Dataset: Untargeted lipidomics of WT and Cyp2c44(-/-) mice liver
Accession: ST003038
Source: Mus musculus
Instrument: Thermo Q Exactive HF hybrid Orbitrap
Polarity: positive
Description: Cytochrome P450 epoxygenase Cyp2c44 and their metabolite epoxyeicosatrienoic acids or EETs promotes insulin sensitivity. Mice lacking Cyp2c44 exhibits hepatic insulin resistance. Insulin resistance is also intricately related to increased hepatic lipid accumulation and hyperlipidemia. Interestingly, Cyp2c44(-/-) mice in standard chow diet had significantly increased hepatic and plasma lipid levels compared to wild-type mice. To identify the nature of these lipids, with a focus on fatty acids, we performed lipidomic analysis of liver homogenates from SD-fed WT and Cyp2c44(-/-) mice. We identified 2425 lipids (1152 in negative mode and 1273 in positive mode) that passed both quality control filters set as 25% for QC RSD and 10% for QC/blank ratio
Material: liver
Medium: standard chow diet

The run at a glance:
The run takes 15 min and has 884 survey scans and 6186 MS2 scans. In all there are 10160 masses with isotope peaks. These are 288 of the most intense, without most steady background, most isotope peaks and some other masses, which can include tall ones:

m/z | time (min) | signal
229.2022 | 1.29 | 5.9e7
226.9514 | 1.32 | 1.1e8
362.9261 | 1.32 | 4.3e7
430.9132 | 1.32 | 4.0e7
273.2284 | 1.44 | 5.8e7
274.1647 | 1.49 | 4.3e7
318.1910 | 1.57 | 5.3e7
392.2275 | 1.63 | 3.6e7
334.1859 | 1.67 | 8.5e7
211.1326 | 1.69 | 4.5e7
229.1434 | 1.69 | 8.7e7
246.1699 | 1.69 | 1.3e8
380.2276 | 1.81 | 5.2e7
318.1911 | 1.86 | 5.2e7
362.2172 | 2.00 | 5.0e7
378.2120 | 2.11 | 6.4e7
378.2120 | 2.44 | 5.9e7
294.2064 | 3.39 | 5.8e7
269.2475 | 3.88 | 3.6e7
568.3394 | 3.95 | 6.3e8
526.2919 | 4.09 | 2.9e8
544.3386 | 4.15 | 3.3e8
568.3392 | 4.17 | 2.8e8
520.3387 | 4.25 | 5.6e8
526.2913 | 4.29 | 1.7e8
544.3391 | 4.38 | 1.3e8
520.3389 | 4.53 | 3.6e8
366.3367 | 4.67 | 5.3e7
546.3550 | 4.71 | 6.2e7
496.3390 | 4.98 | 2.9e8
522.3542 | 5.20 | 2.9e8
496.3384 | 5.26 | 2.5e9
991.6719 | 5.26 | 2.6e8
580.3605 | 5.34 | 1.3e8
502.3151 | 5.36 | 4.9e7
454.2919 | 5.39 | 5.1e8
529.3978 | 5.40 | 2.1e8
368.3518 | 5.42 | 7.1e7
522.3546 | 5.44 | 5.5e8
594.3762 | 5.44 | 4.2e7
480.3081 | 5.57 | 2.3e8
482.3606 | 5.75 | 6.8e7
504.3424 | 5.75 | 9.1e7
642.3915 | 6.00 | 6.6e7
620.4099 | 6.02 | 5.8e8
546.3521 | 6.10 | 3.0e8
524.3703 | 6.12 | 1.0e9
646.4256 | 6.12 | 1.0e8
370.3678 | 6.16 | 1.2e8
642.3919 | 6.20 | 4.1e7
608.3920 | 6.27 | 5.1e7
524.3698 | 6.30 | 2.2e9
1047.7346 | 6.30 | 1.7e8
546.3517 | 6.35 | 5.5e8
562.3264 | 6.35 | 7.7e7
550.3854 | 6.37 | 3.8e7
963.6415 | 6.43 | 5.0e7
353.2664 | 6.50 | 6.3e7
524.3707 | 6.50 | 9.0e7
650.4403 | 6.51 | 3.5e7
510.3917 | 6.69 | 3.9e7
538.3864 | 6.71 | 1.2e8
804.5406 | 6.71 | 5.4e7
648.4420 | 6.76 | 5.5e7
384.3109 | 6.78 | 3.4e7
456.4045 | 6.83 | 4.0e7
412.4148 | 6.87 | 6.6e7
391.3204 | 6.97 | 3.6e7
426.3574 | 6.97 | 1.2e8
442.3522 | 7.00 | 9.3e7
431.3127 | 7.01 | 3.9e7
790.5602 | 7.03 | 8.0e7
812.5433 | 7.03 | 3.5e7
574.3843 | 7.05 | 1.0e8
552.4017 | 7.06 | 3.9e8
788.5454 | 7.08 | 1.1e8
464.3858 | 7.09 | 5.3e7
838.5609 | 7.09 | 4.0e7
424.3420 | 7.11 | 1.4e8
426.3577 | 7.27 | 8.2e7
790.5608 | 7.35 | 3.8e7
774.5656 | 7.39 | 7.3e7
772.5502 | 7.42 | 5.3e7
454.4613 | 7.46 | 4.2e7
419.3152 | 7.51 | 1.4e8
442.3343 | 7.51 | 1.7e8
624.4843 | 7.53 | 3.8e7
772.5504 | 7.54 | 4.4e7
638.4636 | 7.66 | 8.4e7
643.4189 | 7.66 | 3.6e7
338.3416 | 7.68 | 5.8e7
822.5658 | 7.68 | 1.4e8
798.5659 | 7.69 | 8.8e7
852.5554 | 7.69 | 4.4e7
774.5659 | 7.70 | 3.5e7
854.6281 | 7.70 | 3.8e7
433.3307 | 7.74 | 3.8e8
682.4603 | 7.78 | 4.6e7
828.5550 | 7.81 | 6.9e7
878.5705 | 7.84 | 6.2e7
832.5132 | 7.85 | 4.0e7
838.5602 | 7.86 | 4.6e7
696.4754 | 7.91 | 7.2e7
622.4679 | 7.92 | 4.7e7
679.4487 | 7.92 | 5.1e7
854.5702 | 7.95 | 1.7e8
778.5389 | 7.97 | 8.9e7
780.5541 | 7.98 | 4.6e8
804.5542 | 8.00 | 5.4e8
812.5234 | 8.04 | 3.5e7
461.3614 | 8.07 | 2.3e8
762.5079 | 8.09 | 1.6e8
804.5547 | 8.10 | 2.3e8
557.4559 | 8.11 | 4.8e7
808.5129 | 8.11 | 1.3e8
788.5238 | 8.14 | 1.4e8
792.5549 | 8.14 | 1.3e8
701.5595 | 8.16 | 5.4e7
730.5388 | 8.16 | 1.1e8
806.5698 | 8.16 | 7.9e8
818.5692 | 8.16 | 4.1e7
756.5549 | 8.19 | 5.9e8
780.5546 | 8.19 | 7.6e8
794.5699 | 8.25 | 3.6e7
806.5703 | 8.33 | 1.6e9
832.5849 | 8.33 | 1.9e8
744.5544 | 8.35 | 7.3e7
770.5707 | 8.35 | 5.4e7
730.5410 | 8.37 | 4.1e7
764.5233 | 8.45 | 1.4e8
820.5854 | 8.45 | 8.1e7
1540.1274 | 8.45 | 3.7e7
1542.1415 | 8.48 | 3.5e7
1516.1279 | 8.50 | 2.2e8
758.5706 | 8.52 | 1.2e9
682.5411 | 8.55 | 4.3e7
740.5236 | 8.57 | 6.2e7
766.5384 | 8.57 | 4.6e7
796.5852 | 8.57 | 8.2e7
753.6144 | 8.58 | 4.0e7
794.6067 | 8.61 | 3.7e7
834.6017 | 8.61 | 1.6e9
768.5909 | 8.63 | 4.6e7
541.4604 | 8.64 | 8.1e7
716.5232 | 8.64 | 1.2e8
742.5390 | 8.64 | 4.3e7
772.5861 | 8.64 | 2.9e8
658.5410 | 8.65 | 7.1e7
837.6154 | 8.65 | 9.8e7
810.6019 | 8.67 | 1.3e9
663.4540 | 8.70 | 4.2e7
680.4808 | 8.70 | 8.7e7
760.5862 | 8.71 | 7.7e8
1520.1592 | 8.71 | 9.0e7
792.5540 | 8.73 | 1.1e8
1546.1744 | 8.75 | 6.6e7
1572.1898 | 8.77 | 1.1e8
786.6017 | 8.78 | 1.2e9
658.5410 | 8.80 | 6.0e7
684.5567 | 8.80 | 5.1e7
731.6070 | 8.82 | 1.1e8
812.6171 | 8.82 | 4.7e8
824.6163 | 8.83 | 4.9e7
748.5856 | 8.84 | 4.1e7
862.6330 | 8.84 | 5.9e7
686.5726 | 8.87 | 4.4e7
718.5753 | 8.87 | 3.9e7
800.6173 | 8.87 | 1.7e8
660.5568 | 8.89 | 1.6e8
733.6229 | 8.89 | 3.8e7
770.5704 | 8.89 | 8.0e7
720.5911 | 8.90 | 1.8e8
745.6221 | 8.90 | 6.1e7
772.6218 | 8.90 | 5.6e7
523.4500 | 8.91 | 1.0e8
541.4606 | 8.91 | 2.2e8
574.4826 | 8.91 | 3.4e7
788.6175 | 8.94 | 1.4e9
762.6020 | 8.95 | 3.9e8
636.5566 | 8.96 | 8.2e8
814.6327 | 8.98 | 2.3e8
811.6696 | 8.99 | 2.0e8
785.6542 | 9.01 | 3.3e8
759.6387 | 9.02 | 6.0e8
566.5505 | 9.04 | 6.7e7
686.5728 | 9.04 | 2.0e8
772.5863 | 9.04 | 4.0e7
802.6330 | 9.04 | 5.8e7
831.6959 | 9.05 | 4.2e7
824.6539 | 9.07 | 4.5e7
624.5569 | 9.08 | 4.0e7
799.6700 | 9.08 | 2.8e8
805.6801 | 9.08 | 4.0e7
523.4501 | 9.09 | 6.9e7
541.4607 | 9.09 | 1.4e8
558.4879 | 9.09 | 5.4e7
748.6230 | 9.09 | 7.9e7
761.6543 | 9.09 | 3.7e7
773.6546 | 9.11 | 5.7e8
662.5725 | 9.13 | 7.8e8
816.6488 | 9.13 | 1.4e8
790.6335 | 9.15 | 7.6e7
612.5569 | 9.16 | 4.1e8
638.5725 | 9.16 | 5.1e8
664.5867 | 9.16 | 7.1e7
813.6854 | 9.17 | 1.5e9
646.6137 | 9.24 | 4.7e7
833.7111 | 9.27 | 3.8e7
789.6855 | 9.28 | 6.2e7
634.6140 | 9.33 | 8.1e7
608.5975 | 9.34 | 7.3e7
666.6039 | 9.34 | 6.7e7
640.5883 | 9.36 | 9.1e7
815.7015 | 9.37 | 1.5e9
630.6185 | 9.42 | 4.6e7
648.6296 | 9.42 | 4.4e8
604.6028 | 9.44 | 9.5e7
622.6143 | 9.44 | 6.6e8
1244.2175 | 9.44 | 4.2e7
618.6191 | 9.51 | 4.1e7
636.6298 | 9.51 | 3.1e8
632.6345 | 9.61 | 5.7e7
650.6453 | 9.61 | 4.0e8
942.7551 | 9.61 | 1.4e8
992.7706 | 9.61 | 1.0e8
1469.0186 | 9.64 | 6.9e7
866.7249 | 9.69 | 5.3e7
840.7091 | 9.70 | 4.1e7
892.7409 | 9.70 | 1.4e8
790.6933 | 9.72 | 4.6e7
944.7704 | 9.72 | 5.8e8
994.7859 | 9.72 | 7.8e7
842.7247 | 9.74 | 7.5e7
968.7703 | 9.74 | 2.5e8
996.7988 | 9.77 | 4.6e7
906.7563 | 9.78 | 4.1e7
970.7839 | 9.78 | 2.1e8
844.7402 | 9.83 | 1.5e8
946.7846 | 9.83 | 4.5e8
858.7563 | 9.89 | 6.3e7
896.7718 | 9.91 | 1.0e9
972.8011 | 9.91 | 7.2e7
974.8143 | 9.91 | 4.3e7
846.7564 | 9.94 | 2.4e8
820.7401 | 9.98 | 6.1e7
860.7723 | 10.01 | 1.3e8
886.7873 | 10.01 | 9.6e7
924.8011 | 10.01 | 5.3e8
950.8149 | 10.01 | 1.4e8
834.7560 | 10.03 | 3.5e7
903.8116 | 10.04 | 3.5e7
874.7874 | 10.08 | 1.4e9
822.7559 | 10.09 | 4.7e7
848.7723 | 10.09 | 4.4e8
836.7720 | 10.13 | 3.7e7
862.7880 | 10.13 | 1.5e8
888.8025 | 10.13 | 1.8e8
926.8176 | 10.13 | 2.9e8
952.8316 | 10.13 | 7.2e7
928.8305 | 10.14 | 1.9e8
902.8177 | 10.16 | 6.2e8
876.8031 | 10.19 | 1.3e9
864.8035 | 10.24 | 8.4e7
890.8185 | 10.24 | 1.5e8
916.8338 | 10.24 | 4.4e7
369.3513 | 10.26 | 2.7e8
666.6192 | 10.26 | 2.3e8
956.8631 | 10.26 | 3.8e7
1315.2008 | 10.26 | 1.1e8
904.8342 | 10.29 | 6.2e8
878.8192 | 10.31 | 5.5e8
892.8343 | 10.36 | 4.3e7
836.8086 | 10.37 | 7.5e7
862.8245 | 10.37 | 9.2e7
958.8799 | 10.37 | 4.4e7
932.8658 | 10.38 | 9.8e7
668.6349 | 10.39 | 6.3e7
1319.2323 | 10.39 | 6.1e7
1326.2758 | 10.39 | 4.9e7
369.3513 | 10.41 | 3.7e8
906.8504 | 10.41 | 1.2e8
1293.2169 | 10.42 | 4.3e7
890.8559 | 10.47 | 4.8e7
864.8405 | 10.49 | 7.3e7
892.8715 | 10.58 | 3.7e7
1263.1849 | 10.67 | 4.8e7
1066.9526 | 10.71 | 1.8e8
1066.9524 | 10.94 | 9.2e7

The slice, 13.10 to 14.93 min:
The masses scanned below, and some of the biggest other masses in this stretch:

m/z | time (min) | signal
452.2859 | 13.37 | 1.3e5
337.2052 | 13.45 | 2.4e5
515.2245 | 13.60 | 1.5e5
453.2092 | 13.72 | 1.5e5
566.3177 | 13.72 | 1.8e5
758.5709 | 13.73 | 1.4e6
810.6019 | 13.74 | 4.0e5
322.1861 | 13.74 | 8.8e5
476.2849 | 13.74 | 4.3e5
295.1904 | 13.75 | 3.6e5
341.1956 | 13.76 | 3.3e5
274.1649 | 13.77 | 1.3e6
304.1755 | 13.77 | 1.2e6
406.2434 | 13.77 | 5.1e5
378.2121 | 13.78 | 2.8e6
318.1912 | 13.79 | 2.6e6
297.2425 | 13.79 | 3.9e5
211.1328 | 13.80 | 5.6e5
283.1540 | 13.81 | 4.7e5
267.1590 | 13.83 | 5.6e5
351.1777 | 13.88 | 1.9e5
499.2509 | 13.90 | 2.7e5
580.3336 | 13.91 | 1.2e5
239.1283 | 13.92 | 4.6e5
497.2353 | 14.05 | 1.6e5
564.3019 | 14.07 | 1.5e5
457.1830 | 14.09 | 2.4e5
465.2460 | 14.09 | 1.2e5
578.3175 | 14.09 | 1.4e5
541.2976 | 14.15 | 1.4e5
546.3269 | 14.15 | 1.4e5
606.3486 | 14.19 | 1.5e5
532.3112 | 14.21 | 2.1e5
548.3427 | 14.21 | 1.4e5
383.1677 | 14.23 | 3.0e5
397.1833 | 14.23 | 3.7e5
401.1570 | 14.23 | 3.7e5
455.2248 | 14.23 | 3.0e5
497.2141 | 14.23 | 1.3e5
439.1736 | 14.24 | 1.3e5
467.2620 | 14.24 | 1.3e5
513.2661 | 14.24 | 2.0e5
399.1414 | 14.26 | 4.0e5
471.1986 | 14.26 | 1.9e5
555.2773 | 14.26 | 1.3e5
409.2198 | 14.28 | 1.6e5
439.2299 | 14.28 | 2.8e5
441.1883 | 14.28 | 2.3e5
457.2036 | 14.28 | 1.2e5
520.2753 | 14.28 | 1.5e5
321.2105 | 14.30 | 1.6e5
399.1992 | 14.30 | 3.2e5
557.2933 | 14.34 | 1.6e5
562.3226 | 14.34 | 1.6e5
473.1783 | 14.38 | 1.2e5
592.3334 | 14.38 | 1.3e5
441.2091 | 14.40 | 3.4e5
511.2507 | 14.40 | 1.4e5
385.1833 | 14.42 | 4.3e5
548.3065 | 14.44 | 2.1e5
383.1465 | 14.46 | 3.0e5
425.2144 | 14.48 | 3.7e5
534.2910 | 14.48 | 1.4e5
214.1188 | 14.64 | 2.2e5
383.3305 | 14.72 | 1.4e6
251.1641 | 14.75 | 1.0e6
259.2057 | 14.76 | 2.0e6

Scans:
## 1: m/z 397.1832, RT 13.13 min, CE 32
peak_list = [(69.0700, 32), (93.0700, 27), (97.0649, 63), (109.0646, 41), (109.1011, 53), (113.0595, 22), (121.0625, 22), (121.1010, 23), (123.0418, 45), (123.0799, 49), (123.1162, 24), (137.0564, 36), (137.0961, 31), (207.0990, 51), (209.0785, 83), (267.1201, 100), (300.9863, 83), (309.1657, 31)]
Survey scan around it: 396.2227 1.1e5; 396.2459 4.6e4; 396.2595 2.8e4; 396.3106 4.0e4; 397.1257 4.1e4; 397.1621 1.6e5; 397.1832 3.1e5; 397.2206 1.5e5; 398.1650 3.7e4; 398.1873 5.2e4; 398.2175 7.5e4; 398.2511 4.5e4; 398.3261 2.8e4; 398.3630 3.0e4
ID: Likely formula C18H30O8 ([M+Na]+, ion C18H30NaO8+). A better scan would help confirm this. The spectrum may be mixed.
Peak assignments:
69.0700: C5H9+
93.0700: C7H9+
97.0649: C6H9O+
109.0646: C7H9O+
109.1011: C8H13+
113.0595: C6H9O2+
121.0625: C6H10NaO+
123.0418: C5H8NaO2+
137.0564: C6H10NaO2+
137.0961: C9H13O+
207.0990: C10H16NaO3+
209.0785: C9H14NaO4+
267.1201: C12H20NaO5+
309.1657: C15H26NaO5+

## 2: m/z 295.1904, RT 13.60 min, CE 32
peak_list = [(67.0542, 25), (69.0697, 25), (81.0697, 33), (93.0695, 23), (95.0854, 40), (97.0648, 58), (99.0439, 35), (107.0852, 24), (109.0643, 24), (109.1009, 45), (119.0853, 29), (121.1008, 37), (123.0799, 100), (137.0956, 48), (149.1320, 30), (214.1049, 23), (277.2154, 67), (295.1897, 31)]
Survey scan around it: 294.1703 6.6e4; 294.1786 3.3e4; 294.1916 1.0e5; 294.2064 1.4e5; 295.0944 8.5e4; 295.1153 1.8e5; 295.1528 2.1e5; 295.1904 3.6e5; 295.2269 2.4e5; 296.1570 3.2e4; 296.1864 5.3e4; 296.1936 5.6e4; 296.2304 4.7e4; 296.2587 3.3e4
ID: The ion is C17H27O4+.
Peak assignments:
67.0542: C5H7+
69.0697: C5H9+
81.0697: C6H9+
93.0695: C7H9+
95.0854: C7H11+
97.0648: C6H9O+
99.0439: C5H7O2+
107.0852: C8H11+
109.0643: C7H9O+
109.1009: C8H13+
119.0853: C9H11+
137.0956: C9H13O+
149.1320: C11H17+
295.1897: precursor

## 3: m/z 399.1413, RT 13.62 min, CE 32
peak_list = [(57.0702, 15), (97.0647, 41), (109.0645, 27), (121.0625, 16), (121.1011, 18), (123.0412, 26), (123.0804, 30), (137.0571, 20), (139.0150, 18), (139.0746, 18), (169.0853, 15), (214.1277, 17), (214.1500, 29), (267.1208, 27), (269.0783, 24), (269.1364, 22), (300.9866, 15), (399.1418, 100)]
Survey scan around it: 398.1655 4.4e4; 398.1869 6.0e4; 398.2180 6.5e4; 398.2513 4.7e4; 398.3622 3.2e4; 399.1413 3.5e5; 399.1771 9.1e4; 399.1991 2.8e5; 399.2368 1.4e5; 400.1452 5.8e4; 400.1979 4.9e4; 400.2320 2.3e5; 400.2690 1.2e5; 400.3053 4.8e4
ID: Best ion formula, uncertain: C20H24NaO7+. The spectrum may be mixed.
Peak assignments:
57.0702: C4H9+
97.0647: C6H9O+
109.0645: C7H9O+
121.0625: C6H10NaO+
123.0412: C5H8NaO2+
137.0571: C6H10NaO2+
139.0746: C8H11O2+
169.0853: C9H13O3+
269.0783: C14H14NaO4+
399.1418: precursor

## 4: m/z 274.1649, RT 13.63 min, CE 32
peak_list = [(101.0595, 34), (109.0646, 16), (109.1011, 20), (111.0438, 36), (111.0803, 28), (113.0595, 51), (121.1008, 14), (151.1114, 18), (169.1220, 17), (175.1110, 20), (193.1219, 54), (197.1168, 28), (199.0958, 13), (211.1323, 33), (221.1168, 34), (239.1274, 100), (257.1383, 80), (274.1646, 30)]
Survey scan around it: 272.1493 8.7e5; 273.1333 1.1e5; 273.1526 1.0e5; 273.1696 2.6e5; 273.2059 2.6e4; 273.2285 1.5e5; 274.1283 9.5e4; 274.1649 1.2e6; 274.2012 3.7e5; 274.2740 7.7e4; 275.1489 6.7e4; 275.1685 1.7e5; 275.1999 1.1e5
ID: The ion is C13H24NO5+.
Peak assignments:
101.0595: C5H9O2+
109.0646: C7H9O+
109.1011: C8H13+
111.0438: C6H7O2+
111.0803: C7H11O+
113.0595: C6H9O2+
151.1114: C10H15O+
169.1220: C10H17O2+
175.1110: C12H15O+
193.1219: C12H17O2+
197.1168: C11H17O3+
199.0958: C10H15O4+
211.1323: C12H19O3+
221.1168: C13H17O3+
239.1274: C13H19O4+
257.1383: C13H21O5+
274.1646: precursor

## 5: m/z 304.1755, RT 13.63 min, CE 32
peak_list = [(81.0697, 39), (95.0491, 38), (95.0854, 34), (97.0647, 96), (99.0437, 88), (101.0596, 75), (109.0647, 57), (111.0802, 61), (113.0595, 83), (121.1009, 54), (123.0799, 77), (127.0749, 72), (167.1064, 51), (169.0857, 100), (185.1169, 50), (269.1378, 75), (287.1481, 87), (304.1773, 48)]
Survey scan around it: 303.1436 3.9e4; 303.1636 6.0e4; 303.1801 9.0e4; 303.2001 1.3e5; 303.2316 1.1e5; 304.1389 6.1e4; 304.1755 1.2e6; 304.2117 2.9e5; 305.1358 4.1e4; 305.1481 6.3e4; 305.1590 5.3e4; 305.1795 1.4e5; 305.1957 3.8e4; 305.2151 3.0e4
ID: The ion is C14H26NO6+.
Peak assignments:
81.0697: C6H9+
95.0491: C6H7O+
95.0854: C7H11+
97.0647: C6H9O+
99.0437: C5H7O2+
101.0596: C5H9O2+
109.0647: C7H9O+
111.0802: C7H11O+
113.0595: C6H9O2+
127.0749: C7H11O2+
167.1064: C10H15O2+
169.0857: C9H13O3+
185.1169: C10H17O3+
269.1378: C14H21O5+
287.1481: C14H23O6+
304.1773: precursor

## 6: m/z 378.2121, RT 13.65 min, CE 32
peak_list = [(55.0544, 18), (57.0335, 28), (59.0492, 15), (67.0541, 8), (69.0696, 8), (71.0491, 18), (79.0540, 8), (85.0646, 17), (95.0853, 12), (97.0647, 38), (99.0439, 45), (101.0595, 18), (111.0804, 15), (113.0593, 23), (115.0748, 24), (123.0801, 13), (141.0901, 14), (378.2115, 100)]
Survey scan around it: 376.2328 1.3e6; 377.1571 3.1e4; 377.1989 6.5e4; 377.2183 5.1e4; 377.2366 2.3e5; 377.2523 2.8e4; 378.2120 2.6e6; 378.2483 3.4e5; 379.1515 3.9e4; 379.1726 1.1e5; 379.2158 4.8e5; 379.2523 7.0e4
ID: Best ion formula, uncertain: C17H32NO8+.
Peak assignments:
55.0544: C4H7+
57.0335: C3H5O+
59.0492: C3H7O+
67.0541: C5H7+
69.0696: C5H9+
71.0491: C4H7O+
79.0540: C6H7+
85.0646: C5H9O+
95.0853: C7H11+
97.0647: C6H9O+
99.0439: C5H7O2+
101.0595: C5H9O2+
111.0804: C7H11O+
113.0593: C6H9O2+
115.0748: C6H11O2+
141.0901: C8H13O2+
378.2115: precursor

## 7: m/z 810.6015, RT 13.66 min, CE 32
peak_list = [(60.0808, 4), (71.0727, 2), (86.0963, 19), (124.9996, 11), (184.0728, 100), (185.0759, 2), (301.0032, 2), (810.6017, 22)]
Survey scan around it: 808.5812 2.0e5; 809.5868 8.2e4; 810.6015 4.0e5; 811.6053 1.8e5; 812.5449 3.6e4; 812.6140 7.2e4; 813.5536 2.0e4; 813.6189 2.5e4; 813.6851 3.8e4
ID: Lipid: PC 38:4 (C46H84NO8P, [M+H]+).
Peak assignments:
60.0808: C3H10N+
86.0963: C5H12N+
124.9996: C2H6O4P+
184.0728: C5H15NO4P+
810.6017: precursor

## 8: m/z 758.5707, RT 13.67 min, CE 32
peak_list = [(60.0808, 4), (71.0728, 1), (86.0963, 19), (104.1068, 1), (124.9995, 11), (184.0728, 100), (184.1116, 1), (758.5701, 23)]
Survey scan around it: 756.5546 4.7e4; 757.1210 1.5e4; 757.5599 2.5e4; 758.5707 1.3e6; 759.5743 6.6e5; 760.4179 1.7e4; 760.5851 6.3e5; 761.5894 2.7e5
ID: Fragments are those of a phosphatidylcholine. Mass fits PC 34:2, C42H80NO8P, as [M+H]+. Sum composition; the individual chains are not resolved.
Peak assignments:
60.0808: C3H10N+
86.0963: C5H12N+
124.9995: C2H6O4P+
184.0728: C5H15NO4P+
758.5701: precursor

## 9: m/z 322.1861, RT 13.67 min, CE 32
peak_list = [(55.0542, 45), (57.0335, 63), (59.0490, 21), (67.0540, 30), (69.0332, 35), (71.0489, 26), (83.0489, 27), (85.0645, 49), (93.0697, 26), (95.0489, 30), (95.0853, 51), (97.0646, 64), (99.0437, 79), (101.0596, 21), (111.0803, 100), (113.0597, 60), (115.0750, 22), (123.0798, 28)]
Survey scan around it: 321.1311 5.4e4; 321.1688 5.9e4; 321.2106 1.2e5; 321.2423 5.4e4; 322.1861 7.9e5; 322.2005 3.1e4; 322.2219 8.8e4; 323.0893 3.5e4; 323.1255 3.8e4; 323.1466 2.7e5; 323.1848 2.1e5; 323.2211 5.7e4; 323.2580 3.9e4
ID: Likely formula C14H24O7 ([M+NH4]+, ion C14H28NO7+).
Peak assignments:
55.0542: C4H7+
57.0335: C3H5O+
59.0490: C3H7O+
67.0540: C5H7+
69.0332: C4H5O+
71.0489: C4H7O+
83.0489: C5H7O+
85.0645: C5H9O+
93.0697: C7H9+
95.0489: C6H7O+
95.0853: C7H11+
97.0646: C6H9O+
99.0437: C5H7O2+
101.0596: C5H9O2+
111.0803: C7H11O+
113.0597: C6H9O2+
115.0750: C6H11O2+

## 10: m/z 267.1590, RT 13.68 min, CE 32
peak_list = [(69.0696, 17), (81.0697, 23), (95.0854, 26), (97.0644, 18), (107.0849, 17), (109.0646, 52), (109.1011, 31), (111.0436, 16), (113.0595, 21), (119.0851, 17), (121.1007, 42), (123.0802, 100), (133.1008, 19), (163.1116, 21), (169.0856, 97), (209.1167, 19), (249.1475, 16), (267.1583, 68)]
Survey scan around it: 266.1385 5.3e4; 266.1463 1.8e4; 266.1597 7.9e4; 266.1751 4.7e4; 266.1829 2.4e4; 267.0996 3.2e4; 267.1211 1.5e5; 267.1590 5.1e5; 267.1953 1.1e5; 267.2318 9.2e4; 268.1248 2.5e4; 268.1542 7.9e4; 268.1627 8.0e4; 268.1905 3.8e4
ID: The ion is C15H23O4+.
Peak assignments:
69.0696: C5H9+
81.0697: C6H9+
95.0854: C7H11+
97.0644: C6H9O+
107.0849: C8H11+
109.0646: C7H9O+
109.1011: C8H13+
111.0436: C6H7O2+
113.0595: C6H9O2+
119.0851: C9H11+
133.1008: C10H13+
163.1116: C11H15O+
169.0856: C9H13O3+
209.1167: C12H17O3+
249.1475: C15H21O3+
267.1583: precursor

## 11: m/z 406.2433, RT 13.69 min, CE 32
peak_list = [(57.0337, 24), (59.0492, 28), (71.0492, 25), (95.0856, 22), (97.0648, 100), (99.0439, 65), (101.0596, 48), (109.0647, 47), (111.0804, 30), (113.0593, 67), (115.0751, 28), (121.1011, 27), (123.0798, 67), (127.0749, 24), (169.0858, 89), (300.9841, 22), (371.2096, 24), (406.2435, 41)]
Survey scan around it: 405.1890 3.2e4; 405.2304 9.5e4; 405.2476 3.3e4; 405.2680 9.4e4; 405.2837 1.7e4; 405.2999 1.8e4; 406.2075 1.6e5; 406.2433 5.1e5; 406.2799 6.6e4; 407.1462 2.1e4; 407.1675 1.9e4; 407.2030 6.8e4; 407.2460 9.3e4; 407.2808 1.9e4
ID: Likely formula C19H32O8 ([M+NH4]+, ion C19H36NO8+).
Peak assignments:
57.0337: C3H5O+
59.0492: C3H7O+
71.0492: C4H7O+
95.0856: C7H11+
97.0648: C6H9O+
99.0439: C5H7O2+
101.0596: C5H9O2+
109.0647: C7H9O+
111.0804: C7H11O+
113.0593: C6H9O2+
115.0751: C6H11O2+
127.0749: C7H11O2+
169.0858: C9H13O3+
406.2435: precursor

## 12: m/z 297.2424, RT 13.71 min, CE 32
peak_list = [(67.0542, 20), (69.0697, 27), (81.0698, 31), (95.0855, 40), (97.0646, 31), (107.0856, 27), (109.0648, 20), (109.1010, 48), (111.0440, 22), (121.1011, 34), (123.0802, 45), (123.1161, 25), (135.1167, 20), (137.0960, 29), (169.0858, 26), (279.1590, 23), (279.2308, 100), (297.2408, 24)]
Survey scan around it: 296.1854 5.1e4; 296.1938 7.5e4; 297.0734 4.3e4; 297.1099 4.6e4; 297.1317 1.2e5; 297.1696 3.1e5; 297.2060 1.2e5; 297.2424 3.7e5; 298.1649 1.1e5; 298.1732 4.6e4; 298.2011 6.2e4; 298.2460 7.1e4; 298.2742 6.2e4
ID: The ion is C18H33O3+.
Peak assignments:
67.0542: C5H7+
69.0697: C5H9+
81.0698: C6H9+
95.0855: C7H11+
97.0646: C6H9O+
107.0856: C8H11+
109.0648: C7H9O+
109.1010: C8H13+
111.0440: C6H7O2+
135.1167: C10H15+
137.0960: C9H13O+
169.0858: C9H13O3+
279.2308: C18H31O2+
297.2408: precursor

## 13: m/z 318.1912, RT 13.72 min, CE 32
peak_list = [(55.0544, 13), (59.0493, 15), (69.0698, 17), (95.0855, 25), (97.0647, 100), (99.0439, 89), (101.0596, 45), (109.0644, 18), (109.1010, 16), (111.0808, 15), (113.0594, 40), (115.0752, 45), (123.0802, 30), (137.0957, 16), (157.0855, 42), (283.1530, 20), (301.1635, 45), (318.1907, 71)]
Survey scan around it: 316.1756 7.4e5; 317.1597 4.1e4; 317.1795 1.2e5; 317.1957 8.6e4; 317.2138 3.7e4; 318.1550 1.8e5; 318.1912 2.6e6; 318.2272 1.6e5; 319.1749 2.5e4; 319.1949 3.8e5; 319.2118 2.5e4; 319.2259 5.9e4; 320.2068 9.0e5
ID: Likely formula C15H24O6 ([M+NH4]+, ion C15H28NO6+).
Peak assignments:
55.0544: C4H7+
59.0493: C3H7O+
69.0698: C5H9+
95.0855: C7H11+
97.0647: C6H9O+
99.0439: C5H7O2+
101.0596: C5H9O2+
109.0644: C7H9O+
109.1010: C8H13+
111.0808: C7H11O+
113.0594: C6H9O2+
115.0752: C6H11O2+
137.0957: C9H13O+
157.0855: C8H13O3+
283.1530: C15H23O5+
301.1635: C15H25O6+
318.1907: precursor

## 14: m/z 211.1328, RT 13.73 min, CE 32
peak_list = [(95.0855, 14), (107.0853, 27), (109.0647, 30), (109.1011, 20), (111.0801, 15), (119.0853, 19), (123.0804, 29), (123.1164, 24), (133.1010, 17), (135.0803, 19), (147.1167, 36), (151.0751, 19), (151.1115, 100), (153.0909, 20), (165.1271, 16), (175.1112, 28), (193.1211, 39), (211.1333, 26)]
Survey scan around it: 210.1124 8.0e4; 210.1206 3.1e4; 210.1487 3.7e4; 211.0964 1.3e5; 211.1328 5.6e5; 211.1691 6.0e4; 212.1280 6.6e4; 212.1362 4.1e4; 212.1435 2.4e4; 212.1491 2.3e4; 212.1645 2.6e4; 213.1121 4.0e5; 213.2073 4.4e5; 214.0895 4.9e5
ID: The ion is C12H19O3+.
Peak assignments:
95.0855: C7H11+
107.0853: C8H11+
109.0647: C7H9O+
109.1011: C8H13+
111.0801: C7H11O+
119.0853: C9H11+
133.1010: C10H13+
135.0803: C9H11O+
147.1167: C11H15+
151.0751: C9H11O2+
151.1115: C10H15O+
153.0909: C9H13O2+
165.1271: C11H17O+
175.1112: C12H15O+
193.1211: C12H17O2+
211.1333: precursor

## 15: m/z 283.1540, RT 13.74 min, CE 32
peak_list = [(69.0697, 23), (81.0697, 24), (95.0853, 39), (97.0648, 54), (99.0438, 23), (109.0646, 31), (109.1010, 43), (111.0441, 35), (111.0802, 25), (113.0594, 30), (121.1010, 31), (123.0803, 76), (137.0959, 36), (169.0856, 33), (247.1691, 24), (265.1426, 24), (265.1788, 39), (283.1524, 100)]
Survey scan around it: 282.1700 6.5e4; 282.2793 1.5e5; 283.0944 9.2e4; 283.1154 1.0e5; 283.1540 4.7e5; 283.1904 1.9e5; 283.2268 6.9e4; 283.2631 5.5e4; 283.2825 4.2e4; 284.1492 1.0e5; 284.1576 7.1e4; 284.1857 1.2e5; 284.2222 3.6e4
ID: Likely formula C15H22O5 ([M+H]+, ion C15H23O5+). The spectrum may be mixed.
Peak assignments:
69.0697: C5H9+
81.0697: C6H9+
95.0853: C7H11+
97.0648: C6H9O+
99.0438: C5H7O2+
109.0646: C7H9O+
109.1010: C8H13+
111.0441: C6H7O2+
111.0802: C7H11O+
113.0594: C6H9O2+
137.0959: C9H13O+
169.0856: C9H13O3+
265.1426: C15H21O4+
283.1524: precursor
Candidates for C15H22O5 [M+H]+, with the chance of each:
29% artemisinin, CC1CCC2C(C)C(=O)OC3OC4(C)CCC1C32OO4
9% CC(C=CC1(O)C2(C)COC1(C)CC(O)C2)=CC(=O)O
5% CC1CCC23OOC(C)(O2)C2OC3(C1)C(C)C(=O)C2C
57% something else

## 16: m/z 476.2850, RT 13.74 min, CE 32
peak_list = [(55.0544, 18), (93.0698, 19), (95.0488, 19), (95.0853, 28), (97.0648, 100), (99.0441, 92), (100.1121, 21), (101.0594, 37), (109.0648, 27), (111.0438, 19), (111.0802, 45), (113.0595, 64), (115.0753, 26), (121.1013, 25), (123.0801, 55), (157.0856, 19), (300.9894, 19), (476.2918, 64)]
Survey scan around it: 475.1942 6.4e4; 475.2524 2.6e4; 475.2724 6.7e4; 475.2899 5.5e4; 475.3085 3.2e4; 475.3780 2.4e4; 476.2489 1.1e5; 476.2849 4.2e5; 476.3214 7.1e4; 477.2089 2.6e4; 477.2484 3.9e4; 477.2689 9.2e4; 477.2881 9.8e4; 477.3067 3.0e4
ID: Formula candidates: C23H42NO9+, score 0.61. Under C23H42NO9+: fragments: 157.0856 C8H13O3+, 115.0753 C6H11O2+, 113.0595 C6H9O2+, 111.0802 C7H11O+, 111.0438 C6H7O2+, 109.0648 C7H9O+, 101.0594 C5H9O2+, 99.0441 C5H7O2+, 97.0648 C6H9O+, 95.0853 C7H11+, 95.0488 C6H7O+, 93.0698 C7H9+, 55.0544 C4H7+. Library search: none.

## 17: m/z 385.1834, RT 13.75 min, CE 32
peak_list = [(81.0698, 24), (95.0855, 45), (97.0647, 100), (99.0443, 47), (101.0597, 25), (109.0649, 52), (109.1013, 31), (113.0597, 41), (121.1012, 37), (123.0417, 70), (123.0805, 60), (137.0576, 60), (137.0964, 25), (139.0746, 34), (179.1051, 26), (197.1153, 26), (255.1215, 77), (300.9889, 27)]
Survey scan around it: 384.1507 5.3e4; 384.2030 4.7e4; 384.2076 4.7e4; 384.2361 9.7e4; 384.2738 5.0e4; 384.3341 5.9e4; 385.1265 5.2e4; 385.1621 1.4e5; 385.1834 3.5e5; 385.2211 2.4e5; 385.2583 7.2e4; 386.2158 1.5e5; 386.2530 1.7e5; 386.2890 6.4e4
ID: Small ions: 137.0964 C9H13O+, 109.1013 C8H13+, 109.0649 C7H9O+, 99.0443 C5H7O2+, 95.0855 C7H11+, 81.0698 C6H9+. Formula candidates: C17H30NaO8+, score 0.20. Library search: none. The spectrum may be mixed.

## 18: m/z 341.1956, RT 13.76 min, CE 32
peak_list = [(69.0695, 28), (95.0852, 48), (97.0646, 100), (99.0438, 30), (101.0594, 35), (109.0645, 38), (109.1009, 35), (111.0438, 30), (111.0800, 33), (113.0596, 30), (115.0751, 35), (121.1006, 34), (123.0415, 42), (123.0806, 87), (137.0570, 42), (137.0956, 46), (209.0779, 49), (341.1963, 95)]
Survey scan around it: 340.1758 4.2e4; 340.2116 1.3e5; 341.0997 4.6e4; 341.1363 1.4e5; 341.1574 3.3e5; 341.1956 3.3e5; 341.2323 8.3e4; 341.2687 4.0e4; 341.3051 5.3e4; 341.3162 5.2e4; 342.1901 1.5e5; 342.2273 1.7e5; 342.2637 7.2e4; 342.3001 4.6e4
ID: Best ion formula, uncertain: C18H29O6+. A better scan would help confirm this. The spectrum may be mixed.
Peak assignments:
69.0695: C5H9+
95.0852: C7H11+
97.0646: C6H9O+
99.0438: C5H7O2+
101.0594: C5H9O2+
109.0645: C7H9O+
109.1009: C8H13+
111.0438: C6H7O2+
111.0800: C7H11O+
113.0596: C6H9O2+
115.0751: C6H11O2+
137.0956: C9H13O+
341.1963: precursor

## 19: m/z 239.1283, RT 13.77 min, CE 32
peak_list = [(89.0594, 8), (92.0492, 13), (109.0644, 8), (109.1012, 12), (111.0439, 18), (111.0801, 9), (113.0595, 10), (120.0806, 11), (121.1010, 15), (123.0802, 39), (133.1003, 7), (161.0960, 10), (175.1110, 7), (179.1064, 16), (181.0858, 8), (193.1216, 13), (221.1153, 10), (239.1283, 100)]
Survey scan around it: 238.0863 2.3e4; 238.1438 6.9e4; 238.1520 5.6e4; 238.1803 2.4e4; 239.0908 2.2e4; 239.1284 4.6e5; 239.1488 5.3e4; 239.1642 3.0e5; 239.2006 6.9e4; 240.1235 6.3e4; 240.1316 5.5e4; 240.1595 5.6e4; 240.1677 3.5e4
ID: Mass differences fit CH2O2 to 193.1216, C2H4O2 to 179.1064. Formula candidates: C13H19O4+, score 0.93. The first would be C13H18O4 as [M+H]+. Under C13H19O4+: peaks explained: 193.1216 C12H17O2+, 181.0858 C10H13O3+, 179.1064 C11H15O2+, 175.1110 C12H15O+, 161.0960 C11H13O+, 133.1003 C10H13+, 113.0595 C6H9O2+, 111.0801 C7H11O+, 111.0439 C6H7O2+, 109.1012 C8H13+, 109.0644 C7H9O+, 89.0594 C4H9O2+. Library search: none. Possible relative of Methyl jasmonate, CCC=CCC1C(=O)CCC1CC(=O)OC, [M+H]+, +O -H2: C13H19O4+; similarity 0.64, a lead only. The spectrum may be mixed.

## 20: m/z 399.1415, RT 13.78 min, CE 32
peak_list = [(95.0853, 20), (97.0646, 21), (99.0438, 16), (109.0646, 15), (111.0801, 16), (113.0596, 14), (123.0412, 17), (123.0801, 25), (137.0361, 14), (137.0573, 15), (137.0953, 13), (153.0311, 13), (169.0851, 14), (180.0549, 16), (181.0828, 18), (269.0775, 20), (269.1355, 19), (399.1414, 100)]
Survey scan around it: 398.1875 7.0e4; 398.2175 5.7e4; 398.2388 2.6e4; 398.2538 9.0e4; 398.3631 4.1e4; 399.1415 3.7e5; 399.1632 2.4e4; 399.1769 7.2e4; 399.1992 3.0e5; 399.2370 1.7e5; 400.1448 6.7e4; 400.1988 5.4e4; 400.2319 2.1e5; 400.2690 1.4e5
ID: Best ion formula, uncertain: C17H28KO8+. This ion alone may not settle the call. The spectrum may be mixed.
Peak assignments:
95.0853: C7H11+
97.0646: C6H9O+
99.0438: C5H7O2+
109.0646: C7H9O+
111.0801: C7H11O+
113.0596: C6H9O2+
137.0361: C6H10KO+
137.0953: C9H13O+
153.0311: C6H10KO2+
169.0851: C9H13O3+
269.0775: C11H18KO5+
399.1414: precursor

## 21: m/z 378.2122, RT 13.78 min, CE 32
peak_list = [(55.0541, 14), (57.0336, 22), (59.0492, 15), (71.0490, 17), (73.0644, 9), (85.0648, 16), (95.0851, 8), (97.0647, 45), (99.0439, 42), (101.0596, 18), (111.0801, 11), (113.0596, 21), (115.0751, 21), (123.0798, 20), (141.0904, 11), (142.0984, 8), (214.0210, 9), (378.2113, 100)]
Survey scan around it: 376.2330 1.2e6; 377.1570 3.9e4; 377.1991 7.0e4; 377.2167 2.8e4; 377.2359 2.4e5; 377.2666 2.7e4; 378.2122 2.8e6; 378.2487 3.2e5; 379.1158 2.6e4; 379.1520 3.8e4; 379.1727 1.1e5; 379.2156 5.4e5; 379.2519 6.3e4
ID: Best ion formula, uncertain: C17H32NO8+.
Peak assignments:
55.0541: C4H7+
57.0336: C3H5O+
59.0492: C3H7O+
71.0490: C4H7O+
73.0644: C4H9O+
85.0648: C5H9O+
95.0851: C7H11+
97.0647: C6H9O+
99.0439: C5H7O2+
101.0596: C5H9O2+
111.0801: C7H11O+
113.0596: C6H9O2+
115.0751: C6H11O2+
141.0904: C8H13O2+
378.2113: precursor

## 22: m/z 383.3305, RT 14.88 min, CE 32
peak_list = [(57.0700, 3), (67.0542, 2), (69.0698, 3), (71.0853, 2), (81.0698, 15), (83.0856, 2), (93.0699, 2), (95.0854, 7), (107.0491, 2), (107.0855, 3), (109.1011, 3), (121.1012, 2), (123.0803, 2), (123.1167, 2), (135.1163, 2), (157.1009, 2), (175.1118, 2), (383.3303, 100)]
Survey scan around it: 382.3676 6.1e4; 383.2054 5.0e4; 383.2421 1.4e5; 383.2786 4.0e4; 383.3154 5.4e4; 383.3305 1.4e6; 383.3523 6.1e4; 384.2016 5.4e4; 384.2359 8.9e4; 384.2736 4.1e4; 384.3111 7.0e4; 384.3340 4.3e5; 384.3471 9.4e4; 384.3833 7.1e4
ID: The ion is C27H43O+. Class: Steroids and steroid derivatives.
Peak assignments:
57.0700: C4H9+
67.0542: C5H7+
69.0698: C5H9+
71.0853: C5H11+
81.0698: C6H9+
83.0856: C6H11+
93.0699: C7H9+
95.0854: C7H11+
107.0491: C7H7O+
107.0855: C8H11+
109.1011: C8H13+
135.1163: C10H15+
157.1009: C12H13+
175.1118: C12H15O+
383.3303: precursor

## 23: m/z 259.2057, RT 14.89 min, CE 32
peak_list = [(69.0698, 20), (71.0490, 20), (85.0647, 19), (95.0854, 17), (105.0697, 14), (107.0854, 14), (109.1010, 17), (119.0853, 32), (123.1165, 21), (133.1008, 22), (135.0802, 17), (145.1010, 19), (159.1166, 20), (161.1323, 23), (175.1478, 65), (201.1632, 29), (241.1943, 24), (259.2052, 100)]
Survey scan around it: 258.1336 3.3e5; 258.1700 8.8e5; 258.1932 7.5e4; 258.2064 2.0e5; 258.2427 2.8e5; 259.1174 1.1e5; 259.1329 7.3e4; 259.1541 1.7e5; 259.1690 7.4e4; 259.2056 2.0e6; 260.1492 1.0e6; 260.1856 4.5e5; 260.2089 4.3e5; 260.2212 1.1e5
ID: The ion is C18H27O+.
Peak assignments:
69.0698: C5H9+
71.0490: C4H7O+
85.0647: C5H9O+
95.0854: C7H11+
105.0697: C8H9+
107.0854: C8H11+
109.1010: C8H13+
119.0853: C9H11+
133.1008: C10H13+
135.0802: C9H11O+
145.1010: C11H13+
159.1166: C12H15+
161.1323: C12H17+
175.1478: C13H19+
201.1632: C15H21+
241.1943: C18H25+
259.2052: precursor

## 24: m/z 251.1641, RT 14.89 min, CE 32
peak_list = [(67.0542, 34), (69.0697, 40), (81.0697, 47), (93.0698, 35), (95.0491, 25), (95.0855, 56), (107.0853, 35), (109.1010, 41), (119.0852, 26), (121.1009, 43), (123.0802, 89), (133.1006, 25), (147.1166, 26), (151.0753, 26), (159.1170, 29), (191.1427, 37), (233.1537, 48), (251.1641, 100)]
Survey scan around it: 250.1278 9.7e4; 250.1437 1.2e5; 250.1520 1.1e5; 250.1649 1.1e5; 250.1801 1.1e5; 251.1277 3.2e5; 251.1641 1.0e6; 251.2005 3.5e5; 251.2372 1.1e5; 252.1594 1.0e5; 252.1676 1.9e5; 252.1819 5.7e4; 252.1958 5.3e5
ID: The ion is C15H23O3+.
Peak assignments:
67.0542: C5H7+
69.0697: C5H9+
81.0697: C6H9+
93.0698: C7H9+
95.0491: C6H7O+
95.0855: C7H11+
107.0853: C8H11+
109.1010: C8H13+
119.0852: C9H11+
133.1006: C10H13+
147.1166: C11H15+
151.0753: C9H11O2+
159.1170: C12H15+
191.1427: C13H19O+
233.1537: C15H21O2+
251.1641: precursor

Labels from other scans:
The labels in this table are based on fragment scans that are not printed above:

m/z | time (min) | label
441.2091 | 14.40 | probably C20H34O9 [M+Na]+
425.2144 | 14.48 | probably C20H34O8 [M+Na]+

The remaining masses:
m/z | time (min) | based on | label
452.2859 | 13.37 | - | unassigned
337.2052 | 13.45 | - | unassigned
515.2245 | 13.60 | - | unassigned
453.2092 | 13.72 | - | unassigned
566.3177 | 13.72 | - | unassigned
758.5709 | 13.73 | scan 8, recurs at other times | PC 34:2, C42H80NO8P [M+H]+ (perhaps background, or a peak's tail)
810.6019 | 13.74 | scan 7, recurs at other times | PC 38:4, C46H84NO8P [M+H]+ (perhaps background, or a peak's tail)
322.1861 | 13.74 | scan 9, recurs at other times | probably C14H24O7 [M+NH4]+ (perhaps background, or a peak's tail)
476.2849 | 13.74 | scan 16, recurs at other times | unassigned (perhaps background, or a peak's tail)
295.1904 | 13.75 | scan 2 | C17H27O4+
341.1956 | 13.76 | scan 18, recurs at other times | tentatively C18H29O6+ (the spectrum may be mixed) (perhaps background, or a peak's tail)
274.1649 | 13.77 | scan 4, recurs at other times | C13H24NO5+ (perhaps background, or a peak's tail)
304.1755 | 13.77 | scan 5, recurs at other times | C14H26NO6+ (perhaps background, or a peak's tail)
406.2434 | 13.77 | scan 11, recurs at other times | probably C19H32O8 [M+NH4]+ (perhaps background, or a peak's tail)
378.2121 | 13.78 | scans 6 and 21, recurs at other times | tentatively C17H32NO8+ (perhaps background, or a peak's tail)
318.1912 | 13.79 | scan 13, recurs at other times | probably C15H24O6 [M+NH4]+ (perhaps background, or a peak's tail)
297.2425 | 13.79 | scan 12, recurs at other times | C18H33O3+ (perhaps background, or a peak's tail)
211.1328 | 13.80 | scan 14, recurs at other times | C12H19O3+ (perhaps background, or a peak's tail)
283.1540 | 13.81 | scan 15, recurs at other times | probably C15H22O5 [M+H]+ (the spectrum may be mixed) (perhaps background, or a peak's tail)
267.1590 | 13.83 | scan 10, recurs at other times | C15H23O4+ (perhaps background, or a peak's tail)
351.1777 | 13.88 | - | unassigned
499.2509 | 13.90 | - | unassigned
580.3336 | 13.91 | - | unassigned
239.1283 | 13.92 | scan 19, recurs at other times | unassigned (perhaps background, or a peak's tail)
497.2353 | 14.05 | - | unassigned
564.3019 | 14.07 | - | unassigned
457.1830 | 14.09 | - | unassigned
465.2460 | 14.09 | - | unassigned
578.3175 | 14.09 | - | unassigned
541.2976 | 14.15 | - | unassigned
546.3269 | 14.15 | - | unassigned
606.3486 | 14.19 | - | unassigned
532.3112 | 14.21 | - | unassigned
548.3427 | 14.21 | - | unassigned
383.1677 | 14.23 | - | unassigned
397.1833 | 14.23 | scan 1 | probably C18H30O8 [M+Na]+ (the spectrum may be mixed)
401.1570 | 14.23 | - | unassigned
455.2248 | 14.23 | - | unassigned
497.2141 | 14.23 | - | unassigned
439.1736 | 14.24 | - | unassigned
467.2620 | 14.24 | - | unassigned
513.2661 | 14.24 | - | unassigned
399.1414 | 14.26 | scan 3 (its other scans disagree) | tentatively C20H24NaO7+ (the spectrum may be mixed)
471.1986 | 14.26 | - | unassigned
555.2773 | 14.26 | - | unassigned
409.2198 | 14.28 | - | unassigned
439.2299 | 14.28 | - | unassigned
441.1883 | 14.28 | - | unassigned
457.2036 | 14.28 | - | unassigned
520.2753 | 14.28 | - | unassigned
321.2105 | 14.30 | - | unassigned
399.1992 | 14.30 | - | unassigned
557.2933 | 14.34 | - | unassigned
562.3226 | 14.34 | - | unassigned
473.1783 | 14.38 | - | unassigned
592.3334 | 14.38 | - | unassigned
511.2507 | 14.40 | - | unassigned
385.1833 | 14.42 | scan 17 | unassigned
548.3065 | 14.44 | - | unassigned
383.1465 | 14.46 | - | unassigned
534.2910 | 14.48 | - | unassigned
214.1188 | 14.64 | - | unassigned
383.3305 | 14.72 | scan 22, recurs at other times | C27H43O+ (perhaps background, or a peak's tail)
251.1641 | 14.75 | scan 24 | C15H23O3+
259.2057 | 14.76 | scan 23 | C18H27O+